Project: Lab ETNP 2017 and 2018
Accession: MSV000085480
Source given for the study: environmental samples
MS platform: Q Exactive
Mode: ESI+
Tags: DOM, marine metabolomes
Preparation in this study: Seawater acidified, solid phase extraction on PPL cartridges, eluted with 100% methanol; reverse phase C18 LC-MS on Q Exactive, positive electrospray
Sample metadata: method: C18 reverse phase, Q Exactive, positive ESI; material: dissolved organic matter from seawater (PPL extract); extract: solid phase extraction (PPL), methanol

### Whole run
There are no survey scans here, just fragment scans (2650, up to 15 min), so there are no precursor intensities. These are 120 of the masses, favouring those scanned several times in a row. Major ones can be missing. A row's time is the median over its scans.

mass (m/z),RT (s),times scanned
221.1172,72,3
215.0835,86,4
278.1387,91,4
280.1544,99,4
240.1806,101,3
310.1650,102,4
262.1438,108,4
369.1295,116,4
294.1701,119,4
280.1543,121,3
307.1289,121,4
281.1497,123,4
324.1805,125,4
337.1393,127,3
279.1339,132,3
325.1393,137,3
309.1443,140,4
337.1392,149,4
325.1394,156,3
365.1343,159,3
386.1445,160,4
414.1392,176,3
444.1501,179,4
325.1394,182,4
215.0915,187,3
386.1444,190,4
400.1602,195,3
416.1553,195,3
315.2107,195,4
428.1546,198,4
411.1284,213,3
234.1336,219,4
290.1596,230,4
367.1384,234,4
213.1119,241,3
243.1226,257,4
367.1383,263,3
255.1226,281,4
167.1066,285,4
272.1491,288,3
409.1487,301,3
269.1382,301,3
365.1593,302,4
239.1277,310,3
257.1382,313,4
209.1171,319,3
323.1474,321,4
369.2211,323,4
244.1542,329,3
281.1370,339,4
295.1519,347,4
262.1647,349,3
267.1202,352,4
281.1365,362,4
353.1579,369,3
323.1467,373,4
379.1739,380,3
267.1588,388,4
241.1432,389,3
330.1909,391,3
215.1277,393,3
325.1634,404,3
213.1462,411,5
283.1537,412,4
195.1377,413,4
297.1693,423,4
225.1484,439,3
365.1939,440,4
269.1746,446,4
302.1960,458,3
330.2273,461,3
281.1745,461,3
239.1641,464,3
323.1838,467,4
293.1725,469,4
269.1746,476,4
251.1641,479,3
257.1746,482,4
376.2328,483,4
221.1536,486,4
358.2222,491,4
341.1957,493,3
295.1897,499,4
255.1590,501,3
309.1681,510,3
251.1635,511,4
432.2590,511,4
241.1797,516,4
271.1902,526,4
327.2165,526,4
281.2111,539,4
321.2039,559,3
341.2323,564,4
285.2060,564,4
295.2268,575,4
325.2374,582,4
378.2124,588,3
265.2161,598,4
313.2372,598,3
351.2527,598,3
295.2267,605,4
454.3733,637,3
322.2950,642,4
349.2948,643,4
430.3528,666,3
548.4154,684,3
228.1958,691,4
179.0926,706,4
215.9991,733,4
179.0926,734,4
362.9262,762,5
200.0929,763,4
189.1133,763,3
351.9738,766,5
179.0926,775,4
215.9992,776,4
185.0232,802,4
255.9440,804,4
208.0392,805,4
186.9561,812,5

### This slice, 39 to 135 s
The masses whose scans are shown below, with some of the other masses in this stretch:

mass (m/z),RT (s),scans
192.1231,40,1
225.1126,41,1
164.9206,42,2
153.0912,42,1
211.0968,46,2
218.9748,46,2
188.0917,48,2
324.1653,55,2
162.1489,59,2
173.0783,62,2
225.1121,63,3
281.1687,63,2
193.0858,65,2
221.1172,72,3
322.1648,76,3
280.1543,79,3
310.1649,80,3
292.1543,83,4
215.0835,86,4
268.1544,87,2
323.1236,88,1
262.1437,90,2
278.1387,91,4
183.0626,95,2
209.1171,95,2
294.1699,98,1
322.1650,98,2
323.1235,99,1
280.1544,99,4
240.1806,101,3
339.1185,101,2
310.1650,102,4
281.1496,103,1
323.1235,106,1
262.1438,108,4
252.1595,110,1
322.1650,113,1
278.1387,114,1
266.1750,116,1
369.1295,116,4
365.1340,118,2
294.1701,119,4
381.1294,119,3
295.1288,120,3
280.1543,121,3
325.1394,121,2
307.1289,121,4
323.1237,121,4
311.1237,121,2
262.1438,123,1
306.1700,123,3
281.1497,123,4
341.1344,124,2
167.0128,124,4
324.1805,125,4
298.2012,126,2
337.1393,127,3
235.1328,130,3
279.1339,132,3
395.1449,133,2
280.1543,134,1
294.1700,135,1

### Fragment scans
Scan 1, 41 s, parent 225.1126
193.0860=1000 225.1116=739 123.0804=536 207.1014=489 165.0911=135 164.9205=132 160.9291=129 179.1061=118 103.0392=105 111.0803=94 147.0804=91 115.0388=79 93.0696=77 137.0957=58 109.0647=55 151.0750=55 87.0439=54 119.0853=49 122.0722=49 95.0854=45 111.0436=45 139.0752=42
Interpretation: C12H17O4+; most likely C12H16O4 as [M+H]+. No structure assigned. (p = 0.85).
Peak assignments: 87.0439 C4H7O2+ (C8H10O2 lost) | 93.0696 C7H9+ (C5H8O4 lost) | 95.0854 C7H11+ (C5H6O4 lost) | 103.0392 C4H7O3+ (C8H10O lost) | 109.0647 C7H9O+ (C5H8O3 lost) | 111.0436 C6H7O2+ (C6H10O2 lost) | 111.0803 C7H11O+ (C5H6O3 lost) | 115.0388 C5H7O3+ (C7H10O lost) | 119.0853 C9H11+ (C3H6O4 lost) | 139.0752 C8H11O2+ (C4H6O2 lost) | 147.0804 C10H11O+ (C2H6O3 lost) | 151.0750 C9H11O2+ (C3H6O2 lost) | 165.0911 C10H13O2+ (C2H4O2 lost) | 179.1061 C11H15O2+ (CH2O2 lost) | 193.0860 C11H13O3+ (CH4O lost) | 207.1014 C12H15O3+ (H2O lost) | 225.1116 C12H17O4+ (precursor)

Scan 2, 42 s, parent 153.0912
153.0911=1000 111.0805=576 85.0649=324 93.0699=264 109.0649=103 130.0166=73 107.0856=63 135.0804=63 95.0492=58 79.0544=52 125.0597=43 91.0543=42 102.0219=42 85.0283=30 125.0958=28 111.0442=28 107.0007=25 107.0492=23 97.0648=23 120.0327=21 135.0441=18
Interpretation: The ion is C9H13O2+. (p = 1.00).
Peak assignments: 79.0544 C6H7+ (C3H6O2 lost) | 85.0283 C4H5O2+ (C5H8 lost) | 85.0649 C5H9O+ (C4H4O lost) | 91.0543 C7H7+ (C2H6O2 lost) | 93.0699 C7H9+ (C2H4O2 lost) | 95.0492 C6H7O+ (C3H6O lost) | 107.0492 C7H7O+ (C2H6O lost) | 107.0856 C8H11+ (CH2O2 lost) | 109.0649 C7H9O+ (C2H4O lost) | 111.0442 C6H7O2+ (C3H6 lost) | 111.0805 C7H11O+ (C2H2O lost) | 125.0597 C7H9O2+ (C2H4 lost) | 125.0958 C8H13O+ (CO lost) | 135.0804 C9H11O+ (H2O lost) | 153.0911 C9H13O2+ (precursor)

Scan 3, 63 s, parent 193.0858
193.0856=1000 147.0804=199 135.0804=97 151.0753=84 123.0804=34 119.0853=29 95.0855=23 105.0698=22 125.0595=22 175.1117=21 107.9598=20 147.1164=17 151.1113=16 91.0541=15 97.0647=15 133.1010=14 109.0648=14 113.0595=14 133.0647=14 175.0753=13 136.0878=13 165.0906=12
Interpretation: The ion is C11H13O3+. (p = 1.00).
Peak assignments: 91.0541 C7H7+ (C4H6O3 lost) | 95.0855 C7H11+ (C4H2O3 lost) | 97.0647 C6H9O+ (C5H4O2 lost) | 105.0698 C8H9+ (C3H4O3 lost) | 109.0648 C7H9O+ (C4H4O2 lost) | 113.0595 C6H9O2+ (C5H4O lost) | 119.0853 C9H11+ (C2H2O3 lost) | 125.0595 C7H9O2+ (C4H4O lost) | 133.0647 C9H9O+ (C2H4O2 lost) | 135.0804 C9H11O+ (C2H2O2 lost) | 147.0804 C10H11O+ (CH2O2 lost) | 151.0753 C9H11O2+ (C2H2O lost) | 165.0906 C10H13O2+ (CO lost) | 175.0753 C11H11O2+ (H2O lost) | 193.0856 C11H13O3+ (precursor)

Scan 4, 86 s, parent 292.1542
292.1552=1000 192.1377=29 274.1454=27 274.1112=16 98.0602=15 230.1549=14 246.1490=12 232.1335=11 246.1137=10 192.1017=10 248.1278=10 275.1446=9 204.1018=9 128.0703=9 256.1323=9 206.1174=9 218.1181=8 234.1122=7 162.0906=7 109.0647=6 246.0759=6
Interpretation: The ion is C16H22NO4+. (p = 1.00).
Peak assignments: 98.0602 C5H8NO+ (C11H14O3 lost) | 109.0647 C7H9O+ (C9H13NO3 lost) | 128.0703 C6H10NO2+ (C10H12O2 lost) | 162.0906 C10H12NO+ (C6H10O3 lost) | 192.1017 C11H14NO2+ (C5H8O2 lost) | 192.1377 C12H18NO+ (C4H4O3 lost) | 204.1018 C12H14NO2+ (C4H8O2 lost) | 206.1174 C12H16NO2+ (C4H6O2 lost) | 218.1181 C13H16NO2+ (C3H6O2 lost) | 230.1549 C15H20NO+ (CH2O3 lost) | 232.1335 C14H18NO2+ (C2H4O2 lost) | 234.1122 C13H16NO3+ (C3H6O lost) | 246.1490 C15H20NO2+ (CH2O2 lost) | 248.1278 C14H18NO3+ (C2H4O lost) | 256.1323 C16H18NO2+ (2 H2O lost) | 292.1552 C16H22NO4+ (precursor)

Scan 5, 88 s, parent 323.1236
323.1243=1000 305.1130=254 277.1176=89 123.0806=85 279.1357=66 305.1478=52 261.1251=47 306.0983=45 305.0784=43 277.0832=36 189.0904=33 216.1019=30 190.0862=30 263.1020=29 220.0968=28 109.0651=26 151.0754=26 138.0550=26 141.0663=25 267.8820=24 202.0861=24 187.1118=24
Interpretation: The ion is C15H19N2O6+. (p = 0.96).
Peak assignments: 109.0651 C7H9O+ | 138.0550 C7H8NO2+ (C8H11NO4 lost) | 141.0663 C6H9N2O2+ (C9H10O4 lost) | 151.0754 C9H11O2+ (C6H8N2O4 lost) | 187.1118 C13H15O+ (C2H4N2O5 lost) | 189.0904 C12H13O2+ (C3H6N2O4 lost) | 190.0862 C11H12NO2+ (C4H7NO4 lost) | 202.0861 C12H12NO2+ (C3H7NO4 lost) | 216.1019 C13H14NO2+ (C2H5NO4 lost) | 220.0968 C12H14NO3+ (C3H5NO3 lost) | 263.1020 C13H15N2O4+ (C2H4O2 lost) | 277.1176 C14H17N2O4+ (CH2O2 lost) | 305.1130 C15H17N2O5+ (H2O lost) | 323.1243 C15H19N2O6+ (precursor)

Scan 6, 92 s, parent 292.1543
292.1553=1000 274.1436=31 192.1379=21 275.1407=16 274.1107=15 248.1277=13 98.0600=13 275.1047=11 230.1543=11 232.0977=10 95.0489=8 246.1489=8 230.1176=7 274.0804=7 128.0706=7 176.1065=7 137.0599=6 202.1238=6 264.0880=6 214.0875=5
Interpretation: The ion is C16H22NO4+. (p = 0.95).
Peak assignments: 95.0489 C6H7O+ (C10H15NO3 lost) | 98.0600 C5H8NO+ (C11H14O3 lost) | 128.0706 C6H10NO2+ (C10H12O2 lost) | 137.0599 C8H9O2+ (C8H13NO2 lost) | 176.1065 C11H14NO+ (C5H8O3 lost) | 192.1379 C12H18NO+ (C4H4O3 lost) | 230.1176 C14H16NO2+ (C2H6O2 lost) | 230.1543 C15H20NO+ (CH2O3 lost) | 232.0977 C13H14NO3+ (C3H8O lost) | 246.1489 C15H20NO2+ (CH2O2 lost) | 248.1277 C14H18NO3+ (C2H4O lost) | 274.1436 C16H20NO3+ (H2O lost) | 292.1553 C16H22NO4+ (precursor)

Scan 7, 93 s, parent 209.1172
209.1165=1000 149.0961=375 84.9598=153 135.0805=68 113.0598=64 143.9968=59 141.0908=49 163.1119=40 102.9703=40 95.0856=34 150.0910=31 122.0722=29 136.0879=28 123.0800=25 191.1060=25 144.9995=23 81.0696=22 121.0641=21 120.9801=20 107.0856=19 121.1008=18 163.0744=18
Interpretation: The ion is C12H17O3+. (p = 0.99).
Peak assignments: 81.0696 C6H9+ (C6H8O3 lost) | 95.0856 C7H11+ (C5H6O3 lost) | 107.0856 C8H11+ (C4H6O3 lost) | 113.0598 C6H9O2+ (C6H8O lost) | 121.0641 C8H9O+ (C4H8O2 lost) | 135.0805 C9H11O+ (C3H6O2 lost) | 141.0908 C8H13O2+ (C4H4O lost) | 149.0961 C10H13O+ (C2H4O2 lost) | 163.0744 C10H11O2+ (C2H6O lost) | 163.1119 C11H15O+ (CH2O2 lost) | 191.1060 C12H15O2+ (H2O lost) | 209.1165 C12H17O3+ (precursor)

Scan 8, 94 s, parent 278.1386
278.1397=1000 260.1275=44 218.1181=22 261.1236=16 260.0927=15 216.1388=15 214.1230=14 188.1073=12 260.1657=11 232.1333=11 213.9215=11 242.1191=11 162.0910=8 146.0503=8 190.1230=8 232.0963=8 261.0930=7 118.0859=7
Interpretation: The ion is C15H20NO4+. (p = 1.00).
Peak assignments: 118.0859 C5H12NO2+ (C10H8O2 lost) | 162.0910 C10H12NO+ (C5H8O3 lost) | 188.1073 C12H14NO+ (C3H6O3 lost) | 190.1230 C12H16NO+ (C3H4O3 lost) | 214.1230 C14H16NO+ (CH2O2 + H2O lost) | 216.1388 C14H18NO+ (CH2O3 lost) | 218.1181 C13H16NO2+ (C2H4O2 lost) | 232.0963 C13H14NO3+ (C2H6O lost) | 232.1333 C14H18NO2+ (CH2O2 lost) | 260.1275 C15H18NO3+ (H2O lost) | 278.1397 C15H20NO4+ (precursor)

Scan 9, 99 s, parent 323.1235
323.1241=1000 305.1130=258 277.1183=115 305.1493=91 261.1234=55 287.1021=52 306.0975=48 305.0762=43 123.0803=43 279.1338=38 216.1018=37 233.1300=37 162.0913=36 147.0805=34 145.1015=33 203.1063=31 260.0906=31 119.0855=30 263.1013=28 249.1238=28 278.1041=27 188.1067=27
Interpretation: The ion is C15H19N2O6+. (p = 0.99).
Peak assignments: 119.0855 C9H11+ | 145.1015 C11H13+ (C4H6N2O6 lost) | 147.0805 C10H11O+ (C5H8N2O5 lost) | 162.0913 C10H12NO+ (C5H7NO5 lost) | 188.1067 C12H14NO+ (C3H5NO5 lost) | 203.1063 C13H15O2+ (C2H4N2O4 lost) | 216.1018 C13H14NO2+ (C2H5NO4 lost) | 249.1238 C13H17N2O3+ (C2H2O3 lost) | 261.1234 C14H17N2O3+ (CH2O3 lost) | 277.1183 C14H17N2O4+ (CH2O2 lost) | 279.1338 C14H19N2O4+ (CO2 lost) | 287.1021 C15H15N2O4+ (2 H2O lost) | 305.1130 C15H17N2O5+ (H2O lost) | 306.0975 C15H16NO6+ (NH3 lost) | 323.1241 C15H19N2O6+ (precursor)

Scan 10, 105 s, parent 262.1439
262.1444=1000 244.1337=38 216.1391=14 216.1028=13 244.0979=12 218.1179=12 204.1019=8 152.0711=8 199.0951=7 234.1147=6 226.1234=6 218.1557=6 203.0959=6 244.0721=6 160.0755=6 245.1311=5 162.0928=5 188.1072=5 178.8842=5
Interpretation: The ion is C15H20NO3+. (p = 0.99).
Peak assignments: 152.0711 C8H10NO2+ (C7H10O lost) | 160.0755 C10H10NO+ (C5H10O2 lost) | 188.1072 C12H14NO+ (C3H6O2 lost) | 204.1019 C12H14NO2+ (C3H6O lost) | 216.1028 C13H14NO2+ (C2H6O lost) | 216.1391 C14H18NO+ (CH2O2 lost) | 218.1179 C13H16NO2+ (C2H4O lost) | 226.1234 C15H16NO+ (2 H2O lost) | 244.1337 C15H18NO2+ (H2O lost) | 262.1444 C15H20NO3+ (precursor)

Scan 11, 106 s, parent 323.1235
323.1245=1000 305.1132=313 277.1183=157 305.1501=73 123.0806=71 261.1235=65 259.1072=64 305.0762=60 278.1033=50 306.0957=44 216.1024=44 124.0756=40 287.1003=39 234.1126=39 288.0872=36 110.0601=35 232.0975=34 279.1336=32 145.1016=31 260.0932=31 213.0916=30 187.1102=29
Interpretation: The ion is C15H19N2O6+. (p = 0.95).
Peak assignments: 110.0601 C6H8NO+ | 124.0756 C7H10NO+ (C8H9NO5 lost) | 145.1016 C11H13+ (C4H6N2O6 lost) | 213.0916 C14H13O2+ (CH6N2O4 lost) | 216.1024 C13H14NO2+ (C2H5NO4 lost) | 232.0975 C13H14NO3+ (C2H5NO3 lost) | 234.1126 C13H16NO3+ (C2H3NO3 lost) | 259.1072 C14H15N2O3+ (CH2O2 + H2O lost) | 261.1235 C14H17N2O3+ (CH2O3 lost) | 277.1183 C14H17N2O4+ (CH2O2 lost) | 279.1336 C14H19N2O4+ (CO2 lost) | 288.0872 C15H14NO5+ (H2O + NH3 lost) | 305.1132 C15H17N2O5+ (H2O lost) | 323.1245 C15H19N2O6+ (precursor)

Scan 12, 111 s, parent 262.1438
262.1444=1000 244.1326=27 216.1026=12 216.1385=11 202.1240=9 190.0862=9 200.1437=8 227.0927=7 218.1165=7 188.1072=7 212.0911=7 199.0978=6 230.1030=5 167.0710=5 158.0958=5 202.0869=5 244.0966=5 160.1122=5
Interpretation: The ion is C15H20NO3+. (p = 1.00).
Peak assignments: 158.0958 C11H12N+ (C4H8O3 lost) | 160.1122 C11H14N+ (C4H6O3 lost) | 167.0710 C9H11O3+ (C6H9N lost) | 188.1072 C12H14NO+ (C3H6O2 lost) | 190.0862 C11H12NO2+ (C4H8O lost) | 200.1437 C14H18N+ (CH2O3 lost) | 202.0869 C12H12NO2+ (C3H8O lost) | 216.1026 C13H14NO2+ (C2H6O lost) | 216.1385 C14H18NO+ (CH2O2 lost) | 218.1165 C13H16NO2+ (C2H4O lost) | 244.1326 C15H18NO2+ (H2O lost) | 262.1444 C15H20NO3+ (precursor)

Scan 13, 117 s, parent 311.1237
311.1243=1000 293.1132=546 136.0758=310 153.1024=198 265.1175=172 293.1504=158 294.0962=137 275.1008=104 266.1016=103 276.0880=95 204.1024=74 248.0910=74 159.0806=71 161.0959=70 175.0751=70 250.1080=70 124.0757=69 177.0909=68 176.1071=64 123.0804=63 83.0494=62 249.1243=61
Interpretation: C14H19N2O6+; most likely C14H18N2O6 as [M+H]+. No structure assigned. (p = 0.72).
Peak assignments: 83.0494 C5H7O+ | 124.0757 C7H10NO+ (C7H9NO5 lost) | 136.0758 C8H10NO+ (C6H9NO5 lost) | 153.1024 C8H13N2O+ (C6H6O5 lost) | 159.0806 C11H11O+ (C3H8N2O5 lost) | 161.0959 C11H13O+ (C3H6N2O5 lost) | 175.0751 C11H11O2+ (C3H8N2O4 lost) | 176.1071 C11H14NO+ (C3H5NO5 lost) | 177.0909 C11H13O2+ (C3H6N2O4 lost) | 204.1024 C12H14NO2+ (C2H5NO4 lost) | 248.0910 C13H14NO4+ (CH5NO2 lost) | 249.1243 C13H17N2O3+ (CH2O3 lost) | 250.1080 C13H16NO4+ (CH3NO2 lost) | 265.1175 C13H17N2O4+ (CH2O2 lost) | 266.1016 C13H16NO5+ (CH3NO lost) | 293.1132 C14H17N2O5+ (H2O lost) | 294.0962 C14H16NO6+ (NH3 lost) | 311.1243 C14H19N2O6+ (precursor)

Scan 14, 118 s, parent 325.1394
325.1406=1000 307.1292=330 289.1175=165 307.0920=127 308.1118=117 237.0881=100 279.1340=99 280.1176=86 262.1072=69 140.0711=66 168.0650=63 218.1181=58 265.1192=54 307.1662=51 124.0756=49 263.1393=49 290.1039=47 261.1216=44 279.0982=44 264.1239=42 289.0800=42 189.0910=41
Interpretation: The ion is C15H21N2O6+. (p = 0.99).
Peak assignments: 124.0756 C7H10NO+ | 140.0711 C7H10NO2+ (C8H11NO4 lost) | 168.0650 C8H10NO3+ (C7H11NO3 lost) | 189.0910 C12H13O2+ (C3H8N2O4 lost) | 218.1181 C13H16NO2+ (C2H5NO4 lost) | 262.1072 C14H16NO4+ (CH5NO2 lost) | 263.1393 C14H19N2O3+ (CH2O3 lost) | 264.1239 C14H18NO4+ (CH3NO2 lost) | 279.0982 C13H15N2O5+ (C2H6O lost) | 279.1340 C14H19N2O4+ (CH2O2 lost) | 280.1176 C14H18NO5+ (CH3NO lost) | 289.1175 C15H17N2O4+ (2 H2O lost) | 307.1292 C15H19N2O5+ (H2O lost) | 308.1118 C15H18NO6+ (NH3 lost) | 325.1406 C15H21N2O6+ (precursor)

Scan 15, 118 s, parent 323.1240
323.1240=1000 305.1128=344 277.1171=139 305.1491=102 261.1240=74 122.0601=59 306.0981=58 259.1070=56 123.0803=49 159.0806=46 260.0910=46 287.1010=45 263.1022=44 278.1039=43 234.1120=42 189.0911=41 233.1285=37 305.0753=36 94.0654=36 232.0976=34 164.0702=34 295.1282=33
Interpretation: The ion is C15H19N2O6+. (p = 0.99).
Peak assignments: 94.0654 C6H8N+ | 122.0601 C7H8NO+ | 159.0806 C11H11O+ (C4H8N2O5 lost) | 164.0702 C9H10NO2+ (C6H9NO4 lost) | 189.0911 C12H13O2+ (C3H6N2O4 lost) | 232.0976 C13H14NO3+ (C2H5NO3 lost) | 233.1285 C13H17N2O2+ (C2H2O4 lost) | 234.1120 C13H16NO3+ (C2H3NO3 lost) | 259.1070 C14H15N2O3+ (CH2O2 + H2O lost) | 260.0910 C14H14NO4+ (CH5NO2 lost) | 261.1240 C14H17N2O3+ (CH2O3 lost) | 263.1022 C13H15N2O4+ (C2H4O2 lost) | 295.1282 C14H19N2O5+ (CO lost) | 305.1128 C15H17N2O5+ (H2O lost) | 306.0981 C15H16NO6+ (NH3 lost) | 323.1240 C15H19N2O6+ (precursor)

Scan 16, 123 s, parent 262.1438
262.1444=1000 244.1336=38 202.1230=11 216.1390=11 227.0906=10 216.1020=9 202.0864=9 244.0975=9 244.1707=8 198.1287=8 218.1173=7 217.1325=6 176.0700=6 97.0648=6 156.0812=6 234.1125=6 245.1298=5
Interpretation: The ion is C15H20NO3+. (p = 1.00).
Peak assignments: 97.0648 C6H9O+ (C9H11NO2 lost) | 156.0812 C11H10N+ (C4H10O3 lost) | 176.0700 C10H10NO2+ (C5H10O lost) | 202.0864 C12H12NO2+ (C3H8O lost) | 202.1230 C13H16NO+ (C2H4O2 lost) | 216.1020 C13H14NO2+ (C2H6O lost) | 216.1390 C14H18NO+ (CH2O2 lost) | 218.1173 C13H16NO2+ (C2H4O lost) | 234.1125 C13H16NO3+ (C2H4 lost) | 244.1336 C15H18NO2+ (H2O lost) | 262.1444 C15H20NO3+ (precursor)

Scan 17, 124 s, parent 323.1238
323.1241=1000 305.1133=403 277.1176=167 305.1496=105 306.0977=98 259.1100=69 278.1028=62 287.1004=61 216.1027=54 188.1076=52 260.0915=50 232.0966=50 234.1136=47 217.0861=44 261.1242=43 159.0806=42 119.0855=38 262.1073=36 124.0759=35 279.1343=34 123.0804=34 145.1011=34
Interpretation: The ion is C15H19N2O6+. (p = 0.99).
Peak assignments: 119.0855 C9H11+ | 124.0759 C7H10NO+ (C8H9NO5 lost) | 145.1011 C11H13+ (C4H6N2O6 lost) | 159.0806 C11H11O+ (C4H8N2O5 lost) | 188.1076 C12H14NO+ (C3H5NO5 lost) | 216.1027 C13H14NO2+ (C2H5NO4 lost) | 217.0861 C13H13O3+ (C2H6N2O3 lost) | 232.0966 C13H14NO3+ (C2H5NO3 lost) | 260.0915 C14H14NO4+ (CH5NO2 lost) | 261.1242 C14H17N2O3+ (CH2O3 lost) | 262.1073 C14H16NO4+ (CH3NO2 lost) | 277.1176 C14H17N2O4+ (CH2O2 lost) | 278.1028 C14H16NO5+ (CH3NO lost) | 279.1343 C14H19N2O4+ (CO2 lost) | 305.1133 C15H17N2O5+ (H2O lost) | 306.0977 C15H16NO6+ (NH3 lost) | 323.1241 C15H19N2O6+ (precursor)

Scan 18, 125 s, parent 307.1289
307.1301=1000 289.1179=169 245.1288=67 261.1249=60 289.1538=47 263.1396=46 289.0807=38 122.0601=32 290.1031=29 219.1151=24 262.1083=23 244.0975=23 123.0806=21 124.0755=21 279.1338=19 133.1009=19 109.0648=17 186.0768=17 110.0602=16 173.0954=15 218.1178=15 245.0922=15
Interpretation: The ion is C15H19N2O5+. (p = 1.00).
Peak assignments: 109.0648 C7H9O+ (C8H10N2O4 lost) | 110.0602 C6H8NO+ (C9H11NO4 lost) | 122.0601 C7H8NO+ (C8H11NO4 lost) | 124.0755 C7H10NO+ (C8H9NO4 lost) | 173.0954 C12H13O+ (C3H6N2O4 lost) | 186.0768 C8H12NO4+ (C7H7NO lost) | 218.1178 C13H16NO2+ (C2H3NO3 lost) | 244.0975 C14H14NO3+ (CH5NO2 lost) | 245.0922 C13H13N2O3+ (C2H6O2 lost) | 245.1288 C14H17N2O2+ (CH2O3 lost) | 262.1083 C14H16NO4+ (CH3NO lost) | 263.1396 C14H19N2O3+ (CO2 lost) | 279.1338 C14H19N2O4+ (CO lost) | 289.1179 C15H17N2O4+ (H2O lost) | 290.1031 C15H16NO5+ (NH3 lost) | 307.1301 C15H19N2O5+ (precursor)

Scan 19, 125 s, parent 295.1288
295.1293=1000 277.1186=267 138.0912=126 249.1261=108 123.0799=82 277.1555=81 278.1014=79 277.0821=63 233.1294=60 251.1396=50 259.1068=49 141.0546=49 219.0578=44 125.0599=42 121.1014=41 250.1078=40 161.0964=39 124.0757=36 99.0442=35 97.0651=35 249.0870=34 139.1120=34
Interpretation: The ion is C14H19N2O5+. (p = 0.97).
Candidates for C14H18N2O5 [M+H]+, with the chance of each: NC(=O)CCC(NC(Cc1ccccc1)C(=O)O)C(=O)O, p=6% | Glutamylphenylalanine, NC(CCC(=O)NC(Cc1ccccc1)C(=O)O)C(=O)O, p=4% | other, p=90%
Peak assignments: 97.0651 C6H9O+ (C8H10N2O4 lost) | 99.0442 C5H7O2+ (C9H12N2O3 lost) | 124.0757 C7H10NO+ (C7H9NO4 lost) | 125.0599 C7H9O2+ (C7H10N2O3 lost) | 138.0912 C8H12NO+ (C6H7NO4 lost) | 139.1120 C9H15O+ (C5H4N2O4 lost) | 141.0546 C7H9O3+ (C7H10N2O2 lost) | 161.0964 C11H13O+ (C3H6N2O4 lost) | 249.0870 C12H13N2O4+ (C2H6O lost) | 250.1078 C13H16NO4+ (CH3NO lost) | 251.1396 C13H19N2O3+ (CO2 lost) | 259.1068 C14H15N2O3+ (2 H2O lost) | 277.1186 C14H17N2O4+ (H2O lost) | 278.1014 C14H16NO5+ (NH3 lost) | 295.1293 C14H19N2O5+ (precursor)

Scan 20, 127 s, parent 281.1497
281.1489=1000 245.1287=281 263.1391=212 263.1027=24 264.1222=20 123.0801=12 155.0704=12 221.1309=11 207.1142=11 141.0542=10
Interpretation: The ion is C14H21N2O4+. (p = 0.99).
Candidates for C14H20N2O4 [M+H]+, with the chance of each: NCCCC(NC(Cc1ccccc1)C(=O)O)C(=O)O, p=16% | 2,5-bis(propylamino)terephthalic acid, CCCNc1cc(C(=O)O)c(NCCC)cc1C(=O)O, p=9% | other, p=75%
Peak assignments: 155.0704 C8H11O3+ (C6H10N2O lost) | 245.1287 C14H17N2O2+ (2 H2O lost) | 263.1391 C14H19N2O3+ (H2O lost) | 264.1222 C14H18NO4+ (NH3 lost) | 281.1489 C14H21N2O4+ (precursor)

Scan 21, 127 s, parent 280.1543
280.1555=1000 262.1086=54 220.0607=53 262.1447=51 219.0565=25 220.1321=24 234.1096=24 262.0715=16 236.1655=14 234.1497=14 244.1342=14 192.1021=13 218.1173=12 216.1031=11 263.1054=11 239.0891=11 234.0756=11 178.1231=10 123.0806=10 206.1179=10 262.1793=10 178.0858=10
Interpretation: The ion is C15H22NO4+.

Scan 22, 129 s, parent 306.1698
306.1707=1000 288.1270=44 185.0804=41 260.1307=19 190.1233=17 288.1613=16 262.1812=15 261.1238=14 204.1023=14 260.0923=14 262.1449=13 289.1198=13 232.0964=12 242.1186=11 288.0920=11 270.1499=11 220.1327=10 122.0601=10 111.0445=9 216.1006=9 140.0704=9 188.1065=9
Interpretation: The ion is C17H24NO4+.

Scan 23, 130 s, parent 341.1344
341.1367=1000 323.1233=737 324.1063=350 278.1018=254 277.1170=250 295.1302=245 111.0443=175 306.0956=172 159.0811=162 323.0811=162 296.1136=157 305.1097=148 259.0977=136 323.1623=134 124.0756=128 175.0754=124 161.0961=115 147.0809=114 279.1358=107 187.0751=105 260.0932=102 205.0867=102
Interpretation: Mass differences fit H2O to 323.1233, CH3NO to 296.1136. Small ions: 124.0756 C7H10NO+, 111.0443 C6H7O2+.

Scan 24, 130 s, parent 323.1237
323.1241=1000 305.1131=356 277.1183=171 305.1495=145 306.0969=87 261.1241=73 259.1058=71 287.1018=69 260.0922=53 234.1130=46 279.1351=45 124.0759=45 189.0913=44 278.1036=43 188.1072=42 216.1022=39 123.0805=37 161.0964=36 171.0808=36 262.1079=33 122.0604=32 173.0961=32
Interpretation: The ion is C15H19N2O6+. (p = 0.99).
Peak assignments: 122.0604 C7H8NO+ | 124.0759 C7H10NO+ (C8H9NO5 lost) | 161.0964 C11H13O+ (C4H6N2O5 lost) | 171.0808 C12H11O+ (C3H8N2O5 lost) | 173.0961 C12H13O+ (C3H6N2O5 lost) | 188.1072 C12H14NO+ (C3H5NO5 lost) | 189.0913 C12H13O2+ (C3H6N2O4 lost) | 216.1022 C13H14NO2+ (C2H5NO4 lost) | 234.1130 C13H16NO3+ (C2H3NO3 lost) | 259.1058 C11H17NO6+• | 260.0922 C14H14NO4+ (CH5NO2 lost) | 261.1241 C14H17N2O3+ (CH2O3 lost) | 262.1079 C14H16NO4+ (CH3NO2 lost) | 277.1183 C14H17N2O4+ (CH2O2 lost) | 287.1018 C15H15N2O4+ (2 H2O lost) | 305.1131 C15H17N2O5+ (H2O lost) | 306.0969 C15H16NO6+ (NH3 lost) | 323.1241 C15H19N2O6+ (precursor)

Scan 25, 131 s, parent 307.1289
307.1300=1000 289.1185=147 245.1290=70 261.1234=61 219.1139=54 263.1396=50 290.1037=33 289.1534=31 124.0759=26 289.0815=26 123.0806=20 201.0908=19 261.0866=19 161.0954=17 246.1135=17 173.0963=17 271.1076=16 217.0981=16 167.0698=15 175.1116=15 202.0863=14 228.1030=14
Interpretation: The ion is C15H19N2O5+. (p = 0.99).
Peak assignments: 124.0759 C7H10NO+ (C8H9NO4 lost) | 161.0954 C11H13O+ (C4H6N2O4 lost) | 167.0698 C9H11O3+ (C6H8N2O2 lost) | 173.0963 C12H13O+ (C3H6N2O4 lost) | 175.1116 C12H15O+ (C3H4N2O4 lost) | 201.0908 C13H13O2+ (C2H6N2O3 lost) | 202.0863 C12H12NO2+ (C3H7NO3 lost) | 217.0981 C12H13N2O2+ (C3H6O3 lost) | 245.1290 C14H17N2O2+ (CH2O3 lost) | 261.0866 C13H13N2O4+ (C2H6O lost) | 261.1234 C14H17N2O3+ (CH2O2 lost) | 263.1396 C14H19N2O3+ (CO2 lost) | 271.1076 C15H15N2O3+ (2 H2O lost) | 289.1185 C15H17N2O4+ (H2O lost) | 307.1300 C15H19N2O5+ (precursor)

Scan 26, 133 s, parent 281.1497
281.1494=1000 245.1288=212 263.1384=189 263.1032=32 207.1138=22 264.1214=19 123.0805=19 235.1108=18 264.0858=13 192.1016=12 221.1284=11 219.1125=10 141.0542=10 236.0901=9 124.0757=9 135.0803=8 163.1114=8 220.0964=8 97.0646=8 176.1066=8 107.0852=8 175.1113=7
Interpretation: The ion is C14H21N2O4+. (p = 0.99).
Candidates for C14H20N2O4 [M+H]+, with the chance of each: NCCCC(NC(Cc1ccccc1)C(=O)O)C(=O)O, p=16% | 2,5-bis(propylamino)terephthalic acid, CCCNc1cc(C(=O)O)c(NCCC)cc1C(=O)O, p=9% | other, p=75%
Peak assignments: 124.0757 C7H10NO+ (C7H11NO3 lost) | 141.0542 C7H9O3+ (C7H12N2O lost) | 192.1016 C11H14NO2+ (C3H7NO2 lost) | 219.1125 C12H15N2O2+ (C2H6O2 lost) | 221.1284 C12H17N2O2+ (C2H4O2 lost) | 245.1288 C14H17N2O2+ (2 H2O lost) | 263.1384 C14H19N2O3+ (H2O lost) | 281.1494 C14H21N2O4+ (precursor)

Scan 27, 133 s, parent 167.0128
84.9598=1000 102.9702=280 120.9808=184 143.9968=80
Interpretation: Likely inorganic or metal-containing ion. (p = 0.80)

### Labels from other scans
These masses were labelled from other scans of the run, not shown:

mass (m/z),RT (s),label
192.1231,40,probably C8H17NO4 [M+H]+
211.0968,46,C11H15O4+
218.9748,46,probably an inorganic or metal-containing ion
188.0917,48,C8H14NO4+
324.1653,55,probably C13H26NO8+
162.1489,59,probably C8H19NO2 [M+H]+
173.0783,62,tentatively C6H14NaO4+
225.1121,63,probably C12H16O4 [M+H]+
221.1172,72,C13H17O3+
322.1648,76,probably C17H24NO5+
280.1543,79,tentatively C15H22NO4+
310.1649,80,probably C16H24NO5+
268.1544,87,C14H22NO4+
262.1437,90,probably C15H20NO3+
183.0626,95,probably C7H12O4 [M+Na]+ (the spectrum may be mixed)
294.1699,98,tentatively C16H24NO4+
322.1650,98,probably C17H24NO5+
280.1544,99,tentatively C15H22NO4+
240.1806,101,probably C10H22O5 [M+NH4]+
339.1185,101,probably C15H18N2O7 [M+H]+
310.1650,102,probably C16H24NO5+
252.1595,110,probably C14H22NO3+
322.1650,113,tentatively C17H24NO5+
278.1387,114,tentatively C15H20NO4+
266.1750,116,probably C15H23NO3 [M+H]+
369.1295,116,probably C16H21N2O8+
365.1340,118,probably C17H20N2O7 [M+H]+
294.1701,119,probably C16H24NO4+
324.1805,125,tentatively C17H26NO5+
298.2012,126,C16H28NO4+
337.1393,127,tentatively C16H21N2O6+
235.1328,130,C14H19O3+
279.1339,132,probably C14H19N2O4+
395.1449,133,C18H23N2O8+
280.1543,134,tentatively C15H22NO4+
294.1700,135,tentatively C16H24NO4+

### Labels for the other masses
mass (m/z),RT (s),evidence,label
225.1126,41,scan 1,probably C12H16O4 [M+H]+
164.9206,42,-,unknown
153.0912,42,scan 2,C9H13O2+
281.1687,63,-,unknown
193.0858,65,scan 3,C11H13O3+
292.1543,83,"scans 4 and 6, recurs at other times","C16H22NO4+ (perhaps background, or a peak's tail)"
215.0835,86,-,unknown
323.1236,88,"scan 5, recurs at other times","C15H19N2O6+ (perhaps background, or a peak's tail)"
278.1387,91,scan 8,C15H20NO4+
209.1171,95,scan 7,C12H17O3+
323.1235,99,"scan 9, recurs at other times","C15H19N2O6+ (perhaps background, or a peak's tail)"
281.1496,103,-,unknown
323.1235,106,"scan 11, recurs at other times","C15H19N2O6+ (perhaps background, or a peak's tail)"
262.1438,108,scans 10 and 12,C15H20NO3+
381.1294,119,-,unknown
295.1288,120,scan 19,C14H19N2O5+
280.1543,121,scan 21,probably C15H22NO4+
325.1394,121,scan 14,C15H21N2O6+
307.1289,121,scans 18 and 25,C15H19N2O5+
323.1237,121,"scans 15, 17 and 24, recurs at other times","C15H19N2O6+ (perhaps background, or a peak's tail)"
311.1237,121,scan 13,probably C14H18N2O6 [M+H]+
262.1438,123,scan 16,C15H20NO3+
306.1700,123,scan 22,probably C17H24NO4+
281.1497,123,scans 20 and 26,C14H21N2O4+
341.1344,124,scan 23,unknown
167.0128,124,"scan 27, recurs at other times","probably an inorganic or metal-containing ion (perhaps background, or a peak's tail)"